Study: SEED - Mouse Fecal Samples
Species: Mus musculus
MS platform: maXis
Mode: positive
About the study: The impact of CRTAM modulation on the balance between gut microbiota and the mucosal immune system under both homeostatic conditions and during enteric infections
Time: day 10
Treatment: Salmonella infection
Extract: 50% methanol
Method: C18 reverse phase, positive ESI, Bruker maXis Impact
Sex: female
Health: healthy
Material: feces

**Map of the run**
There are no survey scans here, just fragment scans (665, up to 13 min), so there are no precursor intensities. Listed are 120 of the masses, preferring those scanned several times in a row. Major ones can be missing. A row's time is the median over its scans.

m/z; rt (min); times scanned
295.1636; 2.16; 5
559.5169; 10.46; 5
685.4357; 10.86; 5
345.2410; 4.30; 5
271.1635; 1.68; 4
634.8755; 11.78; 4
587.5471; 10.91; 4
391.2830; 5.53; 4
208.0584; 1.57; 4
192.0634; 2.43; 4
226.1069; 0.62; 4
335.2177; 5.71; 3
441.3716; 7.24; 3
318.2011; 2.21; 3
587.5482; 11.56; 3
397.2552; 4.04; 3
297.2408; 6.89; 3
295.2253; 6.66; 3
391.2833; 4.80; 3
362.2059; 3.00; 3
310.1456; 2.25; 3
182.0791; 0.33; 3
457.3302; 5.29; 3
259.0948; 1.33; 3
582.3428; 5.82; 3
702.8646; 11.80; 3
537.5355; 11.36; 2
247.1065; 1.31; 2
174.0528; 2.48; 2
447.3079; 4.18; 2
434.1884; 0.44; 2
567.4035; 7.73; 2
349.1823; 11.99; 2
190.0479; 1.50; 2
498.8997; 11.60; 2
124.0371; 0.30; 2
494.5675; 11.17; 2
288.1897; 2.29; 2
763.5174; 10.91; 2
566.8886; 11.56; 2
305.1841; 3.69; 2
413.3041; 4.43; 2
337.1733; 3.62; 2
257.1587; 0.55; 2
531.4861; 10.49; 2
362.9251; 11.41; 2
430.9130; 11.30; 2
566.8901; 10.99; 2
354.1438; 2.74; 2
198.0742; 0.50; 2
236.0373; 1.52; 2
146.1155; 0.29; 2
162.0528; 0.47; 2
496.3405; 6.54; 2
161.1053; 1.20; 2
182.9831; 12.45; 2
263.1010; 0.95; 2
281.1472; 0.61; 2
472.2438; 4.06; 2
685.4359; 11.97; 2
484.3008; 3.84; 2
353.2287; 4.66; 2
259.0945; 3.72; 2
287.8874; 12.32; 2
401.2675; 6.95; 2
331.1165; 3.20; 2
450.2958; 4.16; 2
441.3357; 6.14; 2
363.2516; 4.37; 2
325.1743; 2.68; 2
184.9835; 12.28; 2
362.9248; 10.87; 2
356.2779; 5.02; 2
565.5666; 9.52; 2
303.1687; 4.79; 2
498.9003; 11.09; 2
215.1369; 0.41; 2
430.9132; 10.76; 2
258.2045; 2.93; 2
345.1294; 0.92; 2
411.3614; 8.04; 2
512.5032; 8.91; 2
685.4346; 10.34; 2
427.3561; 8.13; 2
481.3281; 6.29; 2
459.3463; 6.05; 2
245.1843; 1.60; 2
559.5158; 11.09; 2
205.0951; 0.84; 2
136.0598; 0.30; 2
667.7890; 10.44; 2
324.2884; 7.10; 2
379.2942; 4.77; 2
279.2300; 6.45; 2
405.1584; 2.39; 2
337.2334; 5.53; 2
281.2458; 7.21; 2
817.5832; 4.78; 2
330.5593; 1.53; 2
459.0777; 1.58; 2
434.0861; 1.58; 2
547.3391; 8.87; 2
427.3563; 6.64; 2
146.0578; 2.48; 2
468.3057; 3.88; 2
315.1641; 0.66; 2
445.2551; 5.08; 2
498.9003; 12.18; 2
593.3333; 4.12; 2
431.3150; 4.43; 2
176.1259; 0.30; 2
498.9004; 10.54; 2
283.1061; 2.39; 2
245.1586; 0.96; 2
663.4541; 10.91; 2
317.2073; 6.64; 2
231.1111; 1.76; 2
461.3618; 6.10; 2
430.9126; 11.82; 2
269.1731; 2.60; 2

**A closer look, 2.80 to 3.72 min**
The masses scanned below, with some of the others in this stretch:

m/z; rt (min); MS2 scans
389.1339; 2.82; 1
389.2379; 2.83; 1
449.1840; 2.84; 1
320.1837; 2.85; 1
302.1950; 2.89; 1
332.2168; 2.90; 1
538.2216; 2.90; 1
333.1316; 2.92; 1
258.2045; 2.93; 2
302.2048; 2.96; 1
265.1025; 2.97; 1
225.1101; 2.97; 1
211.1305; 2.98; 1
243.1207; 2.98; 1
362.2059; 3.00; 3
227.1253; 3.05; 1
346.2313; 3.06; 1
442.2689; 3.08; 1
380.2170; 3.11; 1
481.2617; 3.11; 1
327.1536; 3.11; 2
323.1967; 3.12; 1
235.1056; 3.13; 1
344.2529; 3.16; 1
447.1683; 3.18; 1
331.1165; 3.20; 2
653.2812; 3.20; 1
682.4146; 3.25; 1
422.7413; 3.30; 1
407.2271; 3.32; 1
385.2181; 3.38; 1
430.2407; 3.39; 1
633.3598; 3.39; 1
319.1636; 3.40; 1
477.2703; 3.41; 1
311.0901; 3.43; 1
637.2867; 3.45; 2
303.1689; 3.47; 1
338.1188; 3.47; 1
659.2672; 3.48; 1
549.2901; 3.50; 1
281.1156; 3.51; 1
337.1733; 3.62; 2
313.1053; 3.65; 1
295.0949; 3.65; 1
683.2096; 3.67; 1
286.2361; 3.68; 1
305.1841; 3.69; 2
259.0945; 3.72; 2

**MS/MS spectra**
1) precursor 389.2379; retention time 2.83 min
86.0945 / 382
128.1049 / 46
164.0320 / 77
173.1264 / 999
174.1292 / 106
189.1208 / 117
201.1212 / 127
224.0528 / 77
Likely formula C17H32N4O6 ([M+H]+, ion C17H33N4O6+). Confidence 0.97. Likely class: Polypeptides.
Fragment ions:
201.1212 C9H17N2O3+
189.1208 C8H17N2O3+
173.1264 C8H17N2O2+
164.0320 C8H6NO3+
128.1049 C7H14NO+
86.0945 C5H12N+

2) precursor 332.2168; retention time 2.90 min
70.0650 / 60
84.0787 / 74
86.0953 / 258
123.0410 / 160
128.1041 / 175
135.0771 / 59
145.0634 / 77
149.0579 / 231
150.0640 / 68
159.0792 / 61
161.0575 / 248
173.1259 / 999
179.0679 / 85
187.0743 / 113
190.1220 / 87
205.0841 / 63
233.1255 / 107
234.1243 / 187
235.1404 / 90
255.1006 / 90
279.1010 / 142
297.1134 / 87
Likely formula C15H29N3O5 ([M+H]+, ion C15H30N3O5+). Confidence 0.91. Likely class: Carboxylic acids and derivatives.
Possible structures for C15H29N3O5 [M+H]+ (probability):
0.08 Ser-Ile-Ile, CCC(C)C(NC(=O)C(NC(=O)C(N)CO)C(C)CC)C(=O)O
0.04 Ser-Leu-Leu, CC(C)CC(NC(=O)C(CC(C)C)NC(=O)C(N)CO)C(=O)O
0.03 Ser-Ile-Leu, CCC(C)C(NC(=O)C(N)CO)C(=O)NC(CC(C)C)C(=O)O
0.85 other
Fragment ions:
235.1404 C13H19N2O2+
233.1255 C13H17N2O2+
179.0679 C10H11O3+
173.1259 C8H17N2O2+
161.0575 C10H9O2+
159.0792 C11H11O+
149.0579 C9H9O2+
145.0634 C10H9O+
123.0410 C5H5N3O+•
86.0953 C5H12N+
70.0650 C4H8N+

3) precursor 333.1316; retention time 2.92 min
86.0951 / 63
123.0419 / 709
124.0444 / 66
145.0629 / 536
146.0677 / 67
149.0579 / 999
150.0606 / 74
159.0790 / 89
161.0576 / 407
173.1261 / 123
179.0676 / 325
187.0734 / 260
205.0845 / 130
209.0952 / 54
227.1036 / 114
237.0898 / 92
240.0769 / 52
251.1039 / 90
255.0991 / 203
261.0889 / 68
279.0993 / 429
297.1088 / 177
The ion is C18H21O6+. Confidence 1.00.
Fragment ions:
297.1088 C18H17O4+ (2 H2O lost)
279.0993 C18H15O3+ (3 H2O lost)
261.0889 C18H13O2+
255.0991 C16H15O3+ (C2H6O3 lost)
251.1039 C17H15O2+
237.0898 C16H13O2+
227.1036 C15H15O2+
205.0845 C12H13O3+
187.0734 C12H11O2+
179.0676 C10H11O3+
161.0576 C10H9O2+
159.0790 C11H11O+
149.0579 C9H9O2+
145.0629 C10H9O+
123.0419 C7H7O2+

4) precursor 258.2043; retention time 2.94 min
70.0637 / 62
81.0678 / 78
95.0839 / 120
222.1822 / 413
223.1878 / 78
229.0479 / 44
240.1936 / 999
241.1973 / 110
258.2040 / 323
Likely formula C14H27NO3 ([M+H]+, ion C14H28NO3+). Confidence 0.91.
Possible structures for C14H27NO3 [M+H]+ (probability):
0.21 CC1NC(CCCCCCCC(=O)O)CCC1O
0.79 other
Fragment ions:
258.2040 C14H28NO3+ precursor
240.1936 C14H26NO2+ (H2O lost)
222.1822 C14H24NO+ (2 H2O lost)
95.0839 C7H11+
70.0637 C4H8N+

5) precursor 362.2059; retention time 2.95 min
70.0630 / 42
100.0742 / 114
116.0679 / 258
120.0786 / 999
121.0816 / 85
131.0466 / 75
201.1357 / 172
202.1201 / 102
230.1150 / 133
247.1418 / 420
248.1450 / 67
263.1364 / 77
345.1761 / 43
[M+H]+ of C19H27N3O4; a weak lead is Val-Phe-Pro, CC(C)C(N)C(=O)NC(Cc1ccccc1)C(=O)N1CCCC1C(=O)O or something close to it. Confidence 0.52. Likely class: Carboxylic acids and derivatives.
Possible structures for C19H27N3O4 [M+H]+ (probability):
0.07 Val-Phe-Pro, CC(C)C(N)C(=O)NC(Cc1ccccc1)C(=O)N1CCCC1C(=O)O
0.05 Phe-Val-Pro, CC(C)C(NC(=O)C(N)Cc1ccccc1)C(=O)N1CCCC1C(=O)O
0.88 other
Fragment ions:
345.1761 C19H25N2O4+ (NH3 lost)
263.1364 C14H19N2O3+ (C5H9NO lost)
247.1418 C14H19N2O2+
230.1150 C14H16NO2+
202.1201 C13H16NO+
201.1357 C13H17N2+
120.0786 C8H10N+
100.0742 C5H10NO+

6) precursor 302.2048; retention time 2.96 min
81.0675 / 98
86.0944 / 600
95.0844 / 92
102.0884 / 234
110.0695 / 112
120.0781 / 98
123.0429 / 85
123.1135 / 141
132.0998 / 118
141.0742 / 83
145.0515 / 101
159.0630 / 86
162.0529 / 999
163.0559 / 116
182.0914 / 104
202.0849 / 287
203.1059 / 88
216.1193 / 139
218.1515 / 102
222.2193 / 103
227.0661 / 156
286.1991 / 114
Likely formula C14H27N3O4 ([M+H]+, ion C14H28N3O4+). This scan alone may not settle the call. Confidence 0.80.
Fragment ions:
216.1193 C10H18NO4+ (C4H10N2 lost)
182.0914 C10H14O3+•
162.0529 C9H8NO2+
159.0630 C7H11O4+
145.0515 C9H7NO+•
132.0998 C6H14NO2+
123.0429 C7H7O2+
110.0695 C5H8N3+
95.0844 C7H11+
86.0944 C5H12N+

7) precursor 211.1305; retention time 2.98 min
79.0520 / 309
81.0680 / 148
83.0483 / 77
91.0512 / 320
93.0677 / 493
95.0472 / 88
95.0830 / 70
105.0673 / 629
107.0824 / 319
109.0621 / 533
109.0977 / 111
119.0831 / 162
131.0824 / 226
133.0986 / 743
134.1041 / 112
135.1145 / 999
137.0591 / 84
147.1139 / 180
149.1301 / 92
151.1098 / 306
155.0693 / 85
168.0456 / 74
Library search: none. Formula: undetermined. Losses from the precursor: CH2O2 + H2O to 147.1139. Fragments with one fitting formula: 155.0693 C8H11O3+, 149.1301 C11H17+, 137.0591 C8H9O2+, 135.1145 C10H15+.

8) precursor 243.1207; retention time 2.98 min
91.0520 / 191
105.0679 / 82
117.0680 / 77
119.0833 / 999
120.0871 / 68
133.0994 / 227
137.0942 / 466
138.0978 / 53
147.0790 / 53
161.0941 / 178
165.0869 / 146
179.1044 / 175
Likely formula C12H18O5 ([M+H]+, ion C12H19O5+). Confidence 0.97.
Fragment ions:
179.1044 C11H15O2+ (CH2O2 + H2O lost)
161.0941 C11H13O+
147.0790 C10H11O+
137.0942 C9H13O+
133.0994 C10H13+
119.0833 C9H11+
117.0680 C9H9+
105.0679 C8H9+

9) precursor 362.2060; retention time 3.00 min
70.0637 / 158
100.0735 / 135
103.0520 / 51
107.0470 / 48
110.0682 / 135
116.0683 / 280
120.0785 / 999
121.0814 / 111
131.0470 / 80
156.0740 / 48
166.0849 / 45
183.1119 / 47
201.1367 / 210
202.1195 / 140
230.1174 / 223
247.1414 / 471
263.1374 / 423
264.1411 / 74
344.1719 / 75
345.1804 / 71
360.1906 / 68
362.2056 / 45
[M+H]+ of C19H27N3O4; a weak lead is Val-Phe-Pro, CC(C)C(N)C(=O)NC(Cc1ccccc1)C(=O)N1CCCC1C(=O)O or something close to it. Confidence 0.52. Likely class: Carboxylic acids and derivatives.
Fragment ions:
362.2056 C19H28N3O4+ precursor
263.1374 C14H19N2O3+ (C5H9NO lost)
247.1414 C14H19N2O2+
202.1195 C13H16NO+
201.1367 C13H17N2+
166.0849 C9H12NO2+
156.0740 C6H10N3O2+
131.0470 C9H7O+
120.0785 C8H10N+
116.0683 C5H10NO2+
107.0470 C7H7O+
100.0735 C5H10NO+
70.0637 C4H8N+

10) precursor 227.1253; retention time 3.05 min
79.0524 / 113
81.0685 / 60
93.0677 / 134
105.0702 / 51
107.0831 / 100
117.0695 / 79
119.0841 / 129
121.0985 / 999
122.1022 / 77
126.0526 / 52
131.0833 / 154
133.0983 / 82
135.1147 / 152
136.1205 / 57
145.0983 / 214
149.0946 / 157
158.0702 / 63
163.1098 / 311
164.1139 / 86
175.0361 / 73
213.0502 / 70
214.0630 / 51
Tentative composition C12H19O4+. This scan alone may not settle the call. Much of the strong signal is not assigned to this ion.

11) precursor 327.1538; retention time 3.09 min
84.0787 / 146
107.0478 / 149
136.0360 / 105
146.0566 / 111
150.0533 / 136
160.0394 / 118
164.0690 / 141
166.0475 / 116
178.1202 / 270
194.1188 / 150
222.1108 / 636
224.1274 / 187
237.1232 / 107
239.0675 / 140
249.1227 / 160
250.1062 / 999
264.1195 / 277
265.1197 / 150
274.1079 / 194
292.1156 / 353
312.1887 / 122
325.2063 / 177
Tentative composition C15H23N2O6+. Confidence 0.76.
Fragment ions:
292.1156 C15H18NO5+ (H2O + NH3 lost)
264.1195 C14H18NO4+ (CH5NO2 lost)
250.1062 C13H16NO4+ (C2H7NO2 lost)
222.1108 C12H16NO3+
178.1202 C11H16NO+
166.0475 C8H8NO3+
164.0690 C9H10NO2+
150.0533 C8H8NO2+
107.0478 C7H7O+

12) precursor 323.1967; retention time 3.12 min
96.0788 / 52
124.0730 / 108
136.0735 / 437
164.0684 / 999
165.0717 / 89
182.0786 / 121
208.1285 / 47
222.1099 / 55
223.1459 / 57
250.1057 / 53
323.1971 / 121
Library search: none. Formula candidates: C17H27N2O4+ 0.12.

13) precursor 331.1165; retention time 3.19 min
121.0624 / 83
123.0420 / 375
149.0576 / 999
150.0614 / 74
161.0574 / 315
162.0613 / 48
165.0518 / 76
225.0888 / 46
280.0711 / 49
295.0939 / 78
Likely formula C18H18O6 ([M+H]+, ion C18H19O6+). Confidence 0.96. Likely class: Furanoid lignans.
Possible structures for C18H18O6 [M+H]+ (probability):
0.13 3,4-bis[(3,4-dihydroxyphenyl)methyl]oxolan-2-one, O=C1OCC(Cc2ccc(O)c(O)c2)C1Cc1ccc(O)c(O)c1
0.06 O=C1OCC(Cc2cc(O)cc(O)c2)C1Cc1cc(O)cc(O)c1 (in silico)
0.81 other
Fragment ions:
295.0939 C18H15O4+ (2 H2O lost)
225.0888 C15H13O2+
165.0518 C9H9O3+
161.0574 C10H9O2+
149.0576 C9H9O2+
123.0420 C7H7O2+
121.0624 C8H9O+

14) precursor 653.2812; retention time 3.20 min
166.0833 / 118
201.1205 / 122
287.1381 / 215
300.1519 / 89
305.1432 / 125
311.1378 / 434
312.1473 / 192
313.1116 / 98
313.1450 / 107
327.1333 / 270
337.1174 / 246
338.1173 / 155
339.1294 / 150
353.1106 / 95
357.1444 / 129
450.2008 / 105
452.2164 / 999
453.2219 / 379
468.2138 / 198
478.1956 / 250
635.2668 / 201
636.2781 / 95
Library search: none. Formula candidates: C36H42N2NaO8+ 0.09. Losses from the precursor: H2O to 635.2668, C8H13NO5 to 450.2008.

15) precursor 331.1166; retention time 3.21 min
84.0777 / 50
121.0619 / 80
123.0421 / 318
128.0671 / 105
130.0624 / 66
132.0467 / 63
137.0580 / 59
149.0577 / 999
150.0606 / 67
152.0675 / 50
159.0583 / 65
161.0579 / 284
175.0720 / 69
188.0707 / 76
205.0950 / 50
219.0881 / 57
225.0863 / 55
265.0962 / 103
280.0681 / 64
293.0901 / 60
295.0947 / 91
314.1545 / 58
Likely formula C18H18O6 ([M+H]+, ion C18H19O6+). Confidence 0.79.
Fragment ions:
295.0947 C18H15O4+ (2 H2O lost)
161.0579 C10H9O2+
149.0577 C9H9O2+
137.0580 C8H9O2+
123.0421 C7H7O2+

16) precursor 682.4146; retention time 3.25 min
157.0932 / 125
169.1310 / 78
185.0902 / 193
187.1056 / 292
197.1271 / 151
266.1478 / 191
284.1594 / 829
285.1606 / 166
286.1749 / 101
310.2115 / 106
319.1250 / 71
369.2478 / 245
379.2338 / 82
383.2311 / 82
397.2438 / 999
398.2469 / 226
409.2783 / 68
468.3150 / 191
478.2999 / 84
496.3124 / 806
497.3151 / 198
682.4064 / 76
Likely formula C32H55N7O9 ([M+H]+, ion C32H56N7O9+). Confidence 0.97. Likely class: Polypeptides.
Fragment ions:
682.4064 C32H56N7O9+ precursor
496.3124 C29H42N3O4+
397.2438 C24H33N2O3+
286.1749 C14H20N7+
266.1478 C13H20N3O3+
197.1271 C10H17N2O2+
187.1056 C8H15N2O3+
185.0902 C8H13N2O3+
169.1310 C9H17N2O+

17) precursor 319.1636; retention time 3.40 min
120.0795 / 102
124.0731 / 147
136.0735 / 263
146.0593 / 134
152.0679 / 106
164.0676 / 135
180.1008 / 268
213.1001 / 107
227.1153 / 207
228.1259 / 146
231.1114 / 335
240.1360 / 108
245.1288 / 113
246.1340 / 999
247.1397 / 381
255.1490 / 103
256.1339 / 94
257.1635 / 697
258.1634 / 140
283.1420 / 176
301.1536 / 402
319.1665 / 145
Tentative composition C17H23N2O4+. Confidence 0.71.
Fragment ions:
283.1420 C17H19N2O2+ (2 H2O lost)
257.1635 C16H21N2O+ (CH2O3 lost)
246.1340 C14H18N2O2+•
240.1360 C16H18NO+ (CH5NO3 lost)
231.1114 C13H15N2O2+ (C4H8O2 lost)
227.1153 C14H15N2O+ (C3H8O3 lost)
213.1001 C13H13N2O+
180.1008 C10H14NO2+
152.0679 C8H10NO2+
146.0593 C9H8NO+
136.0735 C8H10NO+
120.0795 C8H10N+

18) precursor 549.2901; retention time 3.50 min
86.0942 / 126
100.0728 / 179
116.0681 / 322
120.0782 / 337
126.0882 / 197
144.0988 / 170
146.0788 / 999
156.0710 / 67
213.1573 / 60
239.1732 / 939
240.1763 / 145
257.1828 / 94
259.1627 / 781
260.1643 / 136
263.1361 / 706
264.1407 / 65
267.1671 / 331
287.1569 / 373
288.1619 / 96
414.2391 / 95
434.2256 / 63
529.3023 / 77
Likely formula C27H40N4O8 ([M+H]+, ion C27H41N4O8+). Confidence 0.96.
Fragment ions:
434.2256 C22H32N3O6+
287.1569 C13H23N2O5+
267.1671 C14H23N2O3+
263.1361 C14H19N2O3+
259.1627 C12H23N2O4+
257.1828 C13H25N2O3+
239.1732 C13H23N2O2+
213.1573 C11H21N2O2+
146.0788 C6H12NO3+

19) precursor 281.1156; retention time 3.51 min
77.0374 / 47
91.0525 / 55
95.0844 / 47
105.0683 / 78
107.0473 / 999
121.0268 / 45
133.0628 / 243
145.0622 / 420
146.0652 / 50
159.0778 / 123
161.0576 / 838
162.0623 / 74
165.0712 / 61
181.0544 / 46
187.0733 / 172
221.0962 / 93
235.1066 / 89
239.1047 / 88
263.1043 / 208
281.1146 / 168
The ion is C18H17O3+. Confidence 1.00.
Fragment ions:
281.1146 C18H17O3+ precursor
263.1043 C18H15O2+ (H2O lost)
239.1047 C16H15O2+ (C2H2O lost)
187.0733 C12H11O2+ (C6H6O lost)
161.0576 C10H9O2+
159.0778 C11H11O+
145.0622 C10H9O+
133.0628 C9H9O+
121.0268 C7H5O2+
107.0473 C7H7O+
105.0683 C8H9+
95.0844 C7H11+
91.0525 C7H7+
77.0374 C6H5+

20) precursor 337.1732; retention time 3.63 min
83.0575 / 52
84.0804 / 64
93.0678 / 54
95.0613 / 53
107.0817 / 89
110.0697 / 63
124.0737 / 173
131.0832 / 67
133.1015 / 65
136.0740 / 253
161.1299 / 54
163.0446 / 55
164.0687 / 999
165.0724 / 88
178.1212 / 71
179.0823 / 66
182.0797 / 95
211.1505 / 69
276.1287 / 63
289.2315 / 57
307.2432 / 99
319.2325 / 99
Tentative composition C17H25N2O5+. Confidence 0.54.
Fragment ions:
182.0797 C9H12NO3+
179.0823 C14H11+
178.1212 C11H16NO+
164.0687 C9H10NO2+
161.1299 C12H17+
136.0740 C8H10NO+
131.0832 C10H11+
124.0737 C7H10NO+
93.0678 C7H9+
84.0804 C5H10N+

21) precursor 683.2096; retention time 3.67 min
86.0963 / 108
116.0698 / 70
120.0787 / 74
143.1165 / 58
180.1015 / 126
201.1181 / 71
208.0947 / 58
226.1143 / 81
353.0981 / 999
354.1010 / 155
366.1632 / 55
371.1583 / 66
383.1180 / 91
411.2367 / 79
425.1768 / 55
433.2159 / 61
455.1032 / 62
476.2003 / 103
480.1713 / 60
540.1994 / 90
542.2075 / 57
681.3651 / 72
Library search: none. Formula: undetermined. Fragments with one fitting formula: 143.1165 C7H15N2O+, 120.0787 C8H10N+, 116.0698 C5H10NO2+, 86.0963 C5H12N+.

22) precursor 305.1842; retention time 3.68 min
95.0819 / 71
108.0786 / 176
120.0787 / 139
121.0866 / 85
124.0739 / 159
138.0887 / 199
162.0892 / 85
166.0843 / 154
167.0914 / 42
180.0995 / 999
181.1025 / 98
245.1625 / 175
The ion is C17H25N2O3+. Confidence 0.98.
Fragment ions:
245.1625 C15H21N2O+ (C2H4O2 lost)
180.0995 C10H14NO2+
166.0843 C9H12NO2+
162.0892 C10H12NO+
138.0887 C8H12NO+
124.0739 C7H10NO+
120.0787 C8H10N+
108.0786 C7H10N+

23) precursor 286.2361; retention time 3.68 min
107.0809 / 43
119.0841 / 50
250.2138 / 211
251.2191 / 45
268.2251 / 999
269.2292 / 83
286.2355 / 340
Likely formula C16H31NO3 ([M+H]+, ion C16H32NO3+). Confidence 0.93.
Possible structures for C16H31NO3 [M+H]+ (probability):
0.14 CC1NC(CCCCCCCCCC(=O)O)CCC1O (in silico)
0.86 other
Fragment ions:
286.2355 C16H32NO3+ precursor
268.2251 C16H30NO2+ (H2O lost)
250.2138 C16H28NO+ (2 H2O lost)
119.0841 C9H11+

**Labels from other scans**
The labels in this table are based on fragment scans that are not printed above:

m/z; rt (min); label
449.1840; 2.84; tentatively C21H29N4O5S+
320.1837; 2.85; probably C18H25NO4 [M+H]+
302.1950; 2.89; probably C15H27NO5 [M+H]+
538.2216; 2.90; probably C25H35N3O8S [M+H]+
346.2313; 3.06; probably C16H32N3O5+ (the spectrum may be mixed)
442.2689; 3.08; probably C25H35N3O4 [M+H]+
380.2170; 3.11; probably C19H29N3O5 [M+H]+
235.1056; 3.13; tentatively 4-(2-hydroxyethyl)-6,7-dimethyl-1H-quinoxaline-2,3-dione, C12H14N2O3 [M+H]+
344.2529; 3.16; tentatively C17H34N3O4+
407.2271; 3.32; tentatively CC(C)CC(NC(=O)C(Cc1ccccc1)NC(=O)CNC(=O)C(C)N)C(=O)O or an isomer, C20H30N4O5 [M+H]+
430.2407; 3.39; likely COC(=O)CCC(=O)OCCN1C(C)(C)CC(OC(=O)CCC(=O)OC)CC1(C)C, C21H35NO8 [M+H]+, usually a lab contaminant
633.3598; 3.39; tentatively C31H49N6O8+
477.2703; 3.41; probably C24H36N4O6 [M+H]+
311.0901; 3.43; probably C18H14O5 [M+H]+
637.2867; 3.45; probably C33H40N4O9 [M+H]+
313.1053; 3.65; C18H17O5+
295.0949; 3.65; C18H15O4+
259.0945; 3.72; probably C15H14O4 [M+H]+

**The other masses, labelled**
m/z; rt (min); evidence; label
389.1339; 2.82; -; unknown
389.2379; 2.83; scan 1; probably C17H32N4O6 [M+H]+
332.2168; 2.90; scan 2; probably C15H29N3O5 [M+H]+
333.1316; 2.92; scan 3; C18H21O6+
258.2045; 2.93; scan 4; probably C14H27NO3 [M+H]+
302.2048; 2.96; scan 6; probably C14H27N3O4 [M+H]+
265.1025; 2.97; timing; probably [M+Na]+ of the molecule that gives 243.1207 (C12H18O5)
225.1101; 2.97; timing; probably [M+H-H2O]+ of the molecule that gives 243.1207 (C12H18O5)
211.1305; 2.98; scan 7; unknown
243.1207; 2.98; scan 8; probably C12H18O5 [M+H]+
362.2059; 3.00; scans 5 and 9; tentatively Val-Phe-Pro or an isomer, C19H27N3O4 [M+H]+
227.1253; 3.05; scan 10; tentatively C12H19O4+ (the spectrum may be mixed)
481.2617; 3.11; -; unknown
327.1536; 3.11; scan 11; tentatively C15H23N2O6+
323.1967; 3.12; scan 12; unknown
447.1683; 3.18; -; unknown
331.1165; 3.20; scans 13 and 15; probably C18H18O6 [M+H]+
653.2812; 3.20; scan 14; unknown
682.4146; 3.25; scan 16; probably C32H55N7O9 [M+H]+
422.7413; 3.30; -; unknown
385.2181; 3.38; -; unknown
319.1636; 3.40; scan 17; tentatively C17H23N2O4+
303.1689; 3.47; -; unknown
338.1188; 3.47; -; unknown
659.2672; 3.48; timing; probably [M+Na]+ of the molecule that gives 637.2867 (C33H40N4O9)
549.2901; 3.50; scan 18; probably C27H40N4O8 [M+H]+
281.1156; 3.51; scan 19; C18H17O3+
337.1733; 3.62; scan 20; tentatively C17H25N2O5+
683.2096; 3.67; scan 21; unknown
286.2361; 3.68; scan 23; probably C16H31NO3 [M+H]+
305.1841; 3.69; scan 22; C17H25N2O3+

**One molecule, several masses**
- At 2.98 min, 3 masses probably come from one molecule, C12H18O5: 243.1207 [M+H]+, 265.1025 [M+Na]+ and 225.1101 [M+H-H2O]+.
- At 3.45 min, 2 masses probably come from one molecule, C33H40N4O9: 637.2867 [M+H]+ and 659.2672 [M+Na]+.